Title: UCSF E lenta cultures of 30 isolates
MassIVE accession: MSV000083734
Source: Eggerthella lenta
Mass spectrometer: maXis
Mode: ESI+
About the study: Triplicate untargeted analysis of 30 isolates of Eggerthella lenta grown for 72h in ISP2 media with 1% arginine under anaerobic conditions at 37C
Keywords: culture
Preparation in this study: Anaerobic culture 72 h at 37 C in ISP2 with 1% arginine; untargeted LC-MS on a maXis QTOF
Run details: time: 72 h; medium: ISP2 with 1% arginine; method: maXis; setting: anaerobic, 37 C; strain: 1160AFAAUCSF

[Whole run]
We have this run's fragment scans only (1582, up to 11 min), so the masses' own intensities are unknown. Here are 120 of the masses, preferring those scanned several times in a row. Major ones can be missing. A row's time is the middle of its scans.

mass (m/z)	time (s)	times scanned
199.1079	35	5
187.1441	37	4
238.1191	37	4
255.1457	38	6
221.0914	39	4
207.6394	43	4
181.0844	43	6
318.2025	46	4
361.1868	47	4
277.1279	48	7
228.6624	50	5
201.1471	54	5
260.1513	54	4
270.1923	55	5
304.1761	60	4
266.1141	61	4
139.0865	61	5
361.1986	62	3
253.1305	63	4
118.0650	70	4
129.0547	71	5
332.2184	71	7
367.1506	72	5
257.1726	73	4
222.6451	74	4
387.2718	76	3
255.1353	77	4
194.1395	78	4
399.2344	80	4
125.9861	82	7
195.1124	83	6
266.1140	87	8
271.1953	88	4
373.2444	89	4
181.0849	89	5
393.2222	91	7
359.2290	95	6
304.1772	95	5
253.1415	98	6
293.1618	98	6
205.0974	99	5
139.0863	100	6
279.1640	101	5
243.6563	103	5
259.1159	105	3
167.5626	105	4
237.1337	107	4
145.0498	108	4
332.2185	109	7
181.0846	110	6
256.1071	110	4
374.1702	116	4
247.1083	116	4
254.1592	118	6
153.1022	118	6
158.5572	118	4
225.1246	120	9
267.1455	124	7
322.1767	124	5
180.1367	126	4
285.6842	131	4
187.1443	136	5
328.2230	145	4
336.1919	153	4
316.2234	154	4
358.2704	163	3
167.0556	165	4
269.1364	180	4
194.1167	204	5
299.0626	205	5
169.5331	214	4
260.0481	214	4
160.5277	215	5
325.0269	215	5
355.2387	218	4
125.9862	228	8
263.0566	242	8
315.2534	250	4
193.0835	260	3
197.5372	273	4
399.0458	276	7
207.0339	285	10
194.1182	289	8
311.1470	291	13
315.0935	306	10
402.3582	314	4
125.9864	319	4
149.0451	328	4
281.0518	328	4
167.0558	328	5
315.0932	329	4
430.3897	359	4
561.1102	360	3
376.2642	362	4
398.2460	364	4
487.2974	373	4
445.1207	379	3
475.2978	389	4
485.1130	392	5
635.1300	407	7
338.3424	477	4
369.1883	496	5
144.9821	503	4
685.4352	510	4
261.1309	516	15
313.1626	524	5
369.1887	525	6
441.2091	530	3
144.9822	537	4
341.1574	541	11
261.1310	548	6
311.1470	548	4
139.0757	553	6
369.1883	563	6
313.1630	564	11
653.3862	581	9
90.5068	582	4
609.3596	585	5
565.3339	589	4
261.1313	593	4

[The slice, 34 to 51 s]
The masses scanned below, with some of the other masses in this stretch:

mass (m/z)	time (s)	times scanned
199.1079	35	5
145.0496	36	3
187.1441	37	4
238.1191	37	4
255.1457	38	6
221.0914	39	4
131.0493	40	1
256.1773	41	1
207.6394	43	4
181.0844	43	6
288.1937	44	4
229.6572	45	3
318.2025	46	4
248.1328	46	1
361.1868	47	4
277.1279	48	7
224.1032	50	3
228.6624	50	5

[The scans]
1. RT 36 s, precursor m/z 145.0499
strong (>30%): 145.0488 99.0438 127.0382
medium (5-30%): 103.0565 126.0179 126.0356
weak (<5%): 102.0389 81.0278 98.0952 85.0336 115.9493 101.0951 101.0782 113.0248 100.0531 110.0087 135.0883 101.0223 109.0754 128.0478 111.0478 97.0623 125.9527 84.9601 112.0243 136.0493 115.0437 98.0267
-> The ion is C6H9O4+. Estimated probability 0.99.
Fragment ions:
  99.0438 C5H7O2+ (loss of CH2O2)
  127.0382 C6H7O3+ (loss of H2O)
  145.0488 C6H9O4+ (precursor)

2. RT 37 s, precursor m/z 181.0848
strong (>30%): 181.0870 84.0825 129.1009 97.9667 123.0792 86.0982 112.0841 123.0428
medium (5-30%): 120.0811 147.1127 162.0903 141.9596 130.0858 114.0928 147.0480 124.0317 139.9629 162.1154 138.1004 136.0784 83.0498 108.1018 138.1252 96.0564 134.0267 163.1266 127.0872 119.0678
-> Small ions: 127.0872 C6H11N2O+, 120.0811 C8H10N+, 83.0498 C5H7O+. Often a marker: 120.0811 (phenylalanine immonium); isomers are possible.

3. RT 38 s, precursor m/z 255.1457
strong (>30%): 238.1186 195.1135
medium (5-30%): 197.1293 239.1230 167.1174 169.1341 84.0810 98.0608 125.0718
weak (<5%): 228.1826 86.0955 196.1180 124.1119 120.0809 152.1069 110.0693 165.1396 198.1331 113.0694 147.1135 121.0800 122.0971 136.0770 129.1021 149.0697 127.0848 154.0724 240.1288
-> Best ion formula, uncertain: C11H19N4O3+. Estimated probability 0.58.
Fragment ions:
  84.0810 C5H10N+
  98.0608 C5H8NO+
  124.1119 C8H14N+
  125.0718 C6H9N2O+
  167.1174 C9H15N2O+ (loss of C2H4N2O2)
  169.1341 C9H17N2O+ (loss of C2H2N2O2)
  195.1135 C10H15N2O2+ (loss of CH4N2O)
  197.1293 C10H17N2O2+ (loss of CH2N2O)
  238.1186 C11H16N3O3+ (loss of NH3)

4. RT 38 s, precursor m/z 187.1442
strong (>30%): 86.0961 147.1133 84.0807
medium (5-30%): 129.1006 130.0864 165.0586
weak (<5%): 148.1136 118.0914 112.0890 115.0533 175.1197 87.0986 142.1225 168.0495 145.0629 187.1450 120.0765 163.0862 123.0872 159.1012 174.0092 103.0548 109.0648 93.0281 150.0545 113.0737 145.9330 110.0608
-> The ion is C9H19N2O2+. Estimated probability 0.97.
Fragment ions:
  84.0807 C5H10N+
  86.0961 C5H12N+
  130.0864 C6H12NO2+ (loss of C3H7N)
  147.1133 C6H15N2O2+ (loss of C3H4)
  187.1450 C9H19N2O2+ (precursor)

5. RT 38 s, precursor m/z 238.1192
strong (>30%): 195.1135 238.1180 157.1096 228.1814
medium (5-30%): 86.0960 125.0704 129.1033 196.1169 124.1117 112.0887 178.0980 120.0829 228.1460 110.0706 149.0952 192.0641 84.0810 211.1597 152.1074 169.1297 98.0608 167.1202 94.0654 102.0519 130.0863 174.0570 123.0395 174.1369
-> Best ion formula, uncertain: C11H16N3O3+. This ion alone may not settle the call. Estimated probability 0.85.
Fragment ions:
  84.0810 C5H10N+
  86.0960 C5H12N+
  94.0654 C6H8N+
  98.0608 C5H8NO+
  110.0706 C5H8N3+
  124.1117 C8H14N+
  125.0704 C6H9N2O+
  129.1033 C6H13N2O+
  130.0863 C6H12NO2+
  149.0952 C8H11N3+•
  152.1074 C9H14NO+ (loss of C2H2N2O2)
  178.0980 C9H12N3O+ (loss of C2H4O2)
  195.1135 C10H15N2O2+ (loss of HNCO)
  238.1180 C11H16N3O3+ (precursor)

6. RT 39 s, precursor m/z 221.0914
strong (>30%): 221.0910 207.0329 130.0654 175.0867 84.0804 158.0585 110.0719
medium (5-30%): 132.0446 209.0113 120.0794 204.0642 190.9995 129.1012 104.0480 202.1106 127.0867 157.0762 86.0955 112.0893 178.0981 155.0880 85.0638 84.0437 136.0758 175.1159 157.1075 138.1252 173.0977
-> C11H13N2O3+; most likely C11H12N2O3 as [M+H]+. No structure assigned.

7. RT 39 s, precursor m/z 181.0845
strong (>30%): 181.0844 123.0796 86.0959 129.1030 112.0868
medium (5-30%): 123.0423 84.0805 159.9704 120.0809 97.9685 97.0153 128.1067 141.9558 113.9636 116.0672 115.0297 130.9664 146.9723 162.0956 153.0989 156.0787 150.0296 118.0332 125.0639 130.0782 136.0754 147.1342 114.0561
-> Small ions: 120.0809 C8H10N+, 114.0561 C5H8NO2+, 112.0868 C5H10N3+. Often a marker: 120.0809 (phenylalanine immonium); isomers are possible.

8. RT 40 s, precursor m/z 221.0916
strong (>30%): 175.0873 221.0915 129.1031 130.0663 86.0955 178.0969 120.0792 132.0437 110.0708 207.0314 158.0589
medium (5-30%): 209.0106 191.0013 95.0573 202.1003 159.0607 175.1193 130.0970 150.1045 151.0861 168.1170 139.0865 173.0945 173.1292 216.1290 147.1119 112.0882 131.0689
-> The ion is C11H13N2O3+. This scan alone may not settle the call.

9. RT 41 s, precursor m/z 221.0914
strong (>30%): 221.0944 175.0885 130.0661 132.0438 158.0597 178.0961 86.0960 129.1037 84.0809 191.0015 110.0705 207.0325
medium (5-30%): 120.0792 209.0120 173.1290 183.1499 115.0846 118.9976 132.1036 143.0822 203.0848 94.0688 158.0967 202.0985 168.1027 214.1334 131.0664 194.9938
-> Small ions: 158.0967 C11H12N+, 130.0661 C9H8N+, 84.0809 C5H10N+. Often a marker: 130.0661 (indole methylene), 84.0809 (lysine or pipecolate immonium); isomers are possible.

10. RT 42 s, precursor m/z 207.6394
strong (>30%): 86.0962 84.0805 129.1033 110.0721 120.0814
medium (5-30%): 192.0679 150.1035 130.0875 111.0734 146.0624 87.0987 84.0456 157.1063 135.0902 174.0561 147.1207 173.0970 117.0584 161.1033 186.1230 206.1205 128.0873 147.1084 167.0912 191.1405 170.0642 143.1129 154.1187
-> No annotation.

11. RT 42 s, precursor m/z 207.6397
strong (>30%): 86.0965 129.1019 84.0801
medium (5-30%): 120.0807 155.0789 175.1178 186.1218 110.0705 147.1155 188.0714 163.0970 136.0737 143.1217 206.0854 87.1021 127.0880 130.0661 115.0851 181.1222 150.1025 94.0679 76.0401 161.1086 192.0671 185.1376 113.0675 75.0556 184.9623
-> Unassigned.

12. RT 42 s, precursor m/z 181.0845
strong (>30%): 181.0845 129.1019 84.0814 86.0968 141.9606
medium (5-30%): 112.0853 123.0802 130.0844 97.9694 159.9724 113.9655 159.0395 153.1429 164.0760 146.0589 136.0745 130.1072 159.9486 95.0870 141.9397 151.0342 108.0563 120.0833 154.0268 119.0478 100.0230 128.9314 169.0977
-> Not annotated.

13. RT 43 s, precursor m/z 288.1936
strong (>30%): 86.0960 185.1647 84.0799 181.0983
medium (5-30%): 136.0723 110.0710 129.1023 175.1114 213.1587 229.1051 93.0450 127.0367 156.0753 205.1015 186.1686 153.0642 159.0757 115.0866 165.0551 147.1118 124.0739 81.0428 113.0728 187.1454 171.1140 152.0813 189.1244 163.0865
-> Best ion formula, uncertain: C13H26N3O4+. This scan alone may not settle the call. Estimated probability 0.71.
Fragment ions:
  84.0799 C5H10N+
  86.0960 C5H12N+
  93.0450 C5H5N2+
  110.0710 C5H8N3+
  115.0866 C5H11N2O+
  129.1023 C6H13N2O+
  136.0723 C3H10N3O3+
  152.0813 C7H10N3O+
  159.0757 C6H11N2O3+
  171.1140 C8H15N2O2+
  175.1114 C12H15O+
  185.1647 C10H21N2O+
  187.1454 C9H19N2O2+
  189.1244 C8H17N2O3+ (loss of C5H9NO)

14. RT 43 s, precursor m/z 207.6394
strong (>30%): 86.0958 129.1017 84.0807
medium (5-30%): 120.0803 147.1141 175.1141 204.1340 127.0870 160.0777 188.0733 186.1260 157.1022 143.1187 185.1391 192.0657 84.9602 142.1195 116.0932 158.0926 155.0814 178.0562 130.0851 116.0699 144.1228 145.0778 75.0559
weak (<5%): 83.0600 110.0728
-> Unknown.

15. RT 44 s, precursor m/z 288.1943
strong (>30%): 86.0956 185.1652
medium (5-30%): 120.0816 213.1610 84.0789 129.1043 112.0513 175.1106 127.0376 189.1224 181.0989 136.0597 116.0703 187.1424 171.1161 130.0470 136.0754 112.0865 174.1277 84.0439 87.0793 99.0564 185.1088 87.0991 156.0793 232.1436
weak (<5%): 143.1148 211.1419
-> Best ion formula, uncertain: C13H26N3O4+. Estimated probability 0.73.
Fragment ions:
  84.0439 C4H6NO+
  86.0956 C5H12N+
  99.0564 C4H7N2O+
  112.0513 C4H6N3O+
  112.0865 C5H10N3+
  116.0703 C5H10NO2+
  120.0816 C8H10N+
  127.0376 C4H5N3O2+•
  136.0597 C4H10NO4+
  136.0754 C8H10NO+
  174.1277 C12H16N+
  175.1106 C10H13N3+•
  185.1088 C12H13N2+
  185.1652 C10H21N2O+
  213.1610 C11H21N2O2+ (loss of C2H5NO2)

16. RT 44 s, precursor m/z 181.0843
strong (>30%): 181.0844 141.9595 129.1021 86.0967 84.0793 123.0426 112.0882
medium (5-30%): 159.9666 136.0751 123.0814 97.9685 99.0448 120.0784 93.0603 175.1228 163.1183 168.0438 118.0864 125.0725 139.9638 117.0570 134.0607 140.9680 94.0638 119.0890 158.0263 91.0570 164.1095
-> Small ions: 118.0864 C5H12NO2+, 99.0448 C5H7O2+.

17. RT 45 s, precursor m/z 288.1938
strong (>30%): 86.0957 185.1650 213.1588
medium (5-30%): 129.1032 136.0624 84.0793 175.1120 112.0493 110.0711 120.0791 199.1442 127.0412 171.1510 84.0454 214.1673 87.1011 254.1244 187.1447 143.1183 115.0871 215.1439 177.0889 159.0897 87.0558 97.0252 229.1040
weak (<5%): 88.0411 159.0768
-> C13H26N3O4+; most likely C13H25N3O4 as [M+H]+. No structure assigned. Estimated probability 0.71.
Fragment ions:
  84.0454 C4H6NO+
  86.0957 C5H12N+
  87.0558 C3H7N2O+
  110.0711 C5H8N3+
  115.0871 C5H11N2O+
  129.1032 C6H13N2O+
  136.0624 C7H8N2O+•
  143.1183 C7H15N2O+
  159.0768 C6H11N2O3+
  175.1120 C12H15O+
  185.1650 C10H21N2O+
  187.1447 C9H19N2O2+
  199.1442 C10H19N2O2+ (loss of C3H7NO2)
  213.1588 C11H21N2O2+ (loss of C2H5NO2)

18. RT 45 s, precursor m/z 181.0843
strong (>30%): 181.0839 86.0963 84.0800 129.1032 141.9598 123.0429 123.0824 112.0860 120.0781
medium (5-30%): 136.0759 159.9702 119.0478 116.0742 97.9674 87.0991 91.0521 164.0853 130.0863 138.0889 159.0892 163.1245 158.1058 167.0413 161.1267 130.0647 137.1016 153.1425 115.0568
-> Small ions: 130.0647 C9H8N+.

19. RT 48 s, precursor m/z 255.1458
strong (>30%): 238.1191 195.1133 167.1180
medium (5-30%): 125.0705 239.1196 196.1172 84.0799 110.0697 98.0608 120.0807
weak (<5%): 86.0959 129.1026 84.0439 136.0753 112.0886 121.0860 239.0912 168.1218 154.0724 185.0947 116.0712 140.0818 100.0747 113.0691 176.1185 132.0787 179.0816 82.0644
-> Best ion formula, uncertain: C11H19N4O3+. Estimated probability 0.58.
Fragment ions:
  86.0959 C5H12N+
  98.0608 C5H8NO+
  120.0807 C8H10N+
  125.0705 C6H9N2O+
  129.1026 C6H13N2O+
  167.1180 C9H15N2O+ (loss of C2H4N2O2)
  195.1133 C10H15N2O2+ (loss of CH4N2O)
  238.1191 C11H16N3O3+ (loss of NH3)

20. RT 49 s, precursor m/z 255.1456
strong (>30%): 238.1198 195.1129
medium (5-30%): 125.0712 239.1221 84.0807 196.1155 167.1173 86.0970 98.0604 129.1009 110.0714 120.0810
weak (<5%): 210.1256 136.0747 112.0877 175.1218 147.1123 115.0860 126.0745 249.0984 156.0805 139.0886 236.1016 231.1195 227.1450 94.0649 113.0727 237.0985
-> Best ion formula, uncertain: C11H19N4O3+. Estimated probability 0.58.
Fragment ions:
  84.0807 C5H10N+
  86.0970 C5H12N+
  98.0604 C5H8NO+
  110.0714 C5H8N3+
  120.0810 C8H10N+
  125.0712 C6H9N2O+
  167.1173 C9H15N2O+ (loss of C2H4N2O2)
  195.1129 C10H15N2O2+ (loss of CH4N2O)
  238.1198 C11H16N3O3+ (loss of NH3)

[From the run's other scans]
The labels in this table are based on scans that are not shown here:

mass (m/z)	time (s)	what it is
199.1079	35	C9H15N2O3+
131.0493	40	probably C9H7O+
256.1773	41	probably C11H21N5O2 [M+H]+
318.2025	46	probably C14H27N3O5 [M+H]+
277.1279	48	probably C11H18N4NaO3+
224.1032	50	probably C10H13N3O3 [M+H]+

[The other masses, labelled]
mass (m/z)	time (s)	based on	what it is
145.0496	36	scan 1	C6H9O4+
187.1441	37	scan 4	C9H19N2O2+
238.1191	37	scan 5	tentatively C11H16N3O3+
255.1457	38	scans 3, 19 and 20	tentatively C11H19N4O3+
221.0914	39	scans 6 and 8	probably C11H12N2O3 [M+H]+
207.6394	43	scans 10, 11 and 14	unknown
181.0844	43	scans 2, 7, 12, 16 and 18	unknown
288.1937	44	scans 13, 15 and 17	probably C13H25N3O4 [M+H]+
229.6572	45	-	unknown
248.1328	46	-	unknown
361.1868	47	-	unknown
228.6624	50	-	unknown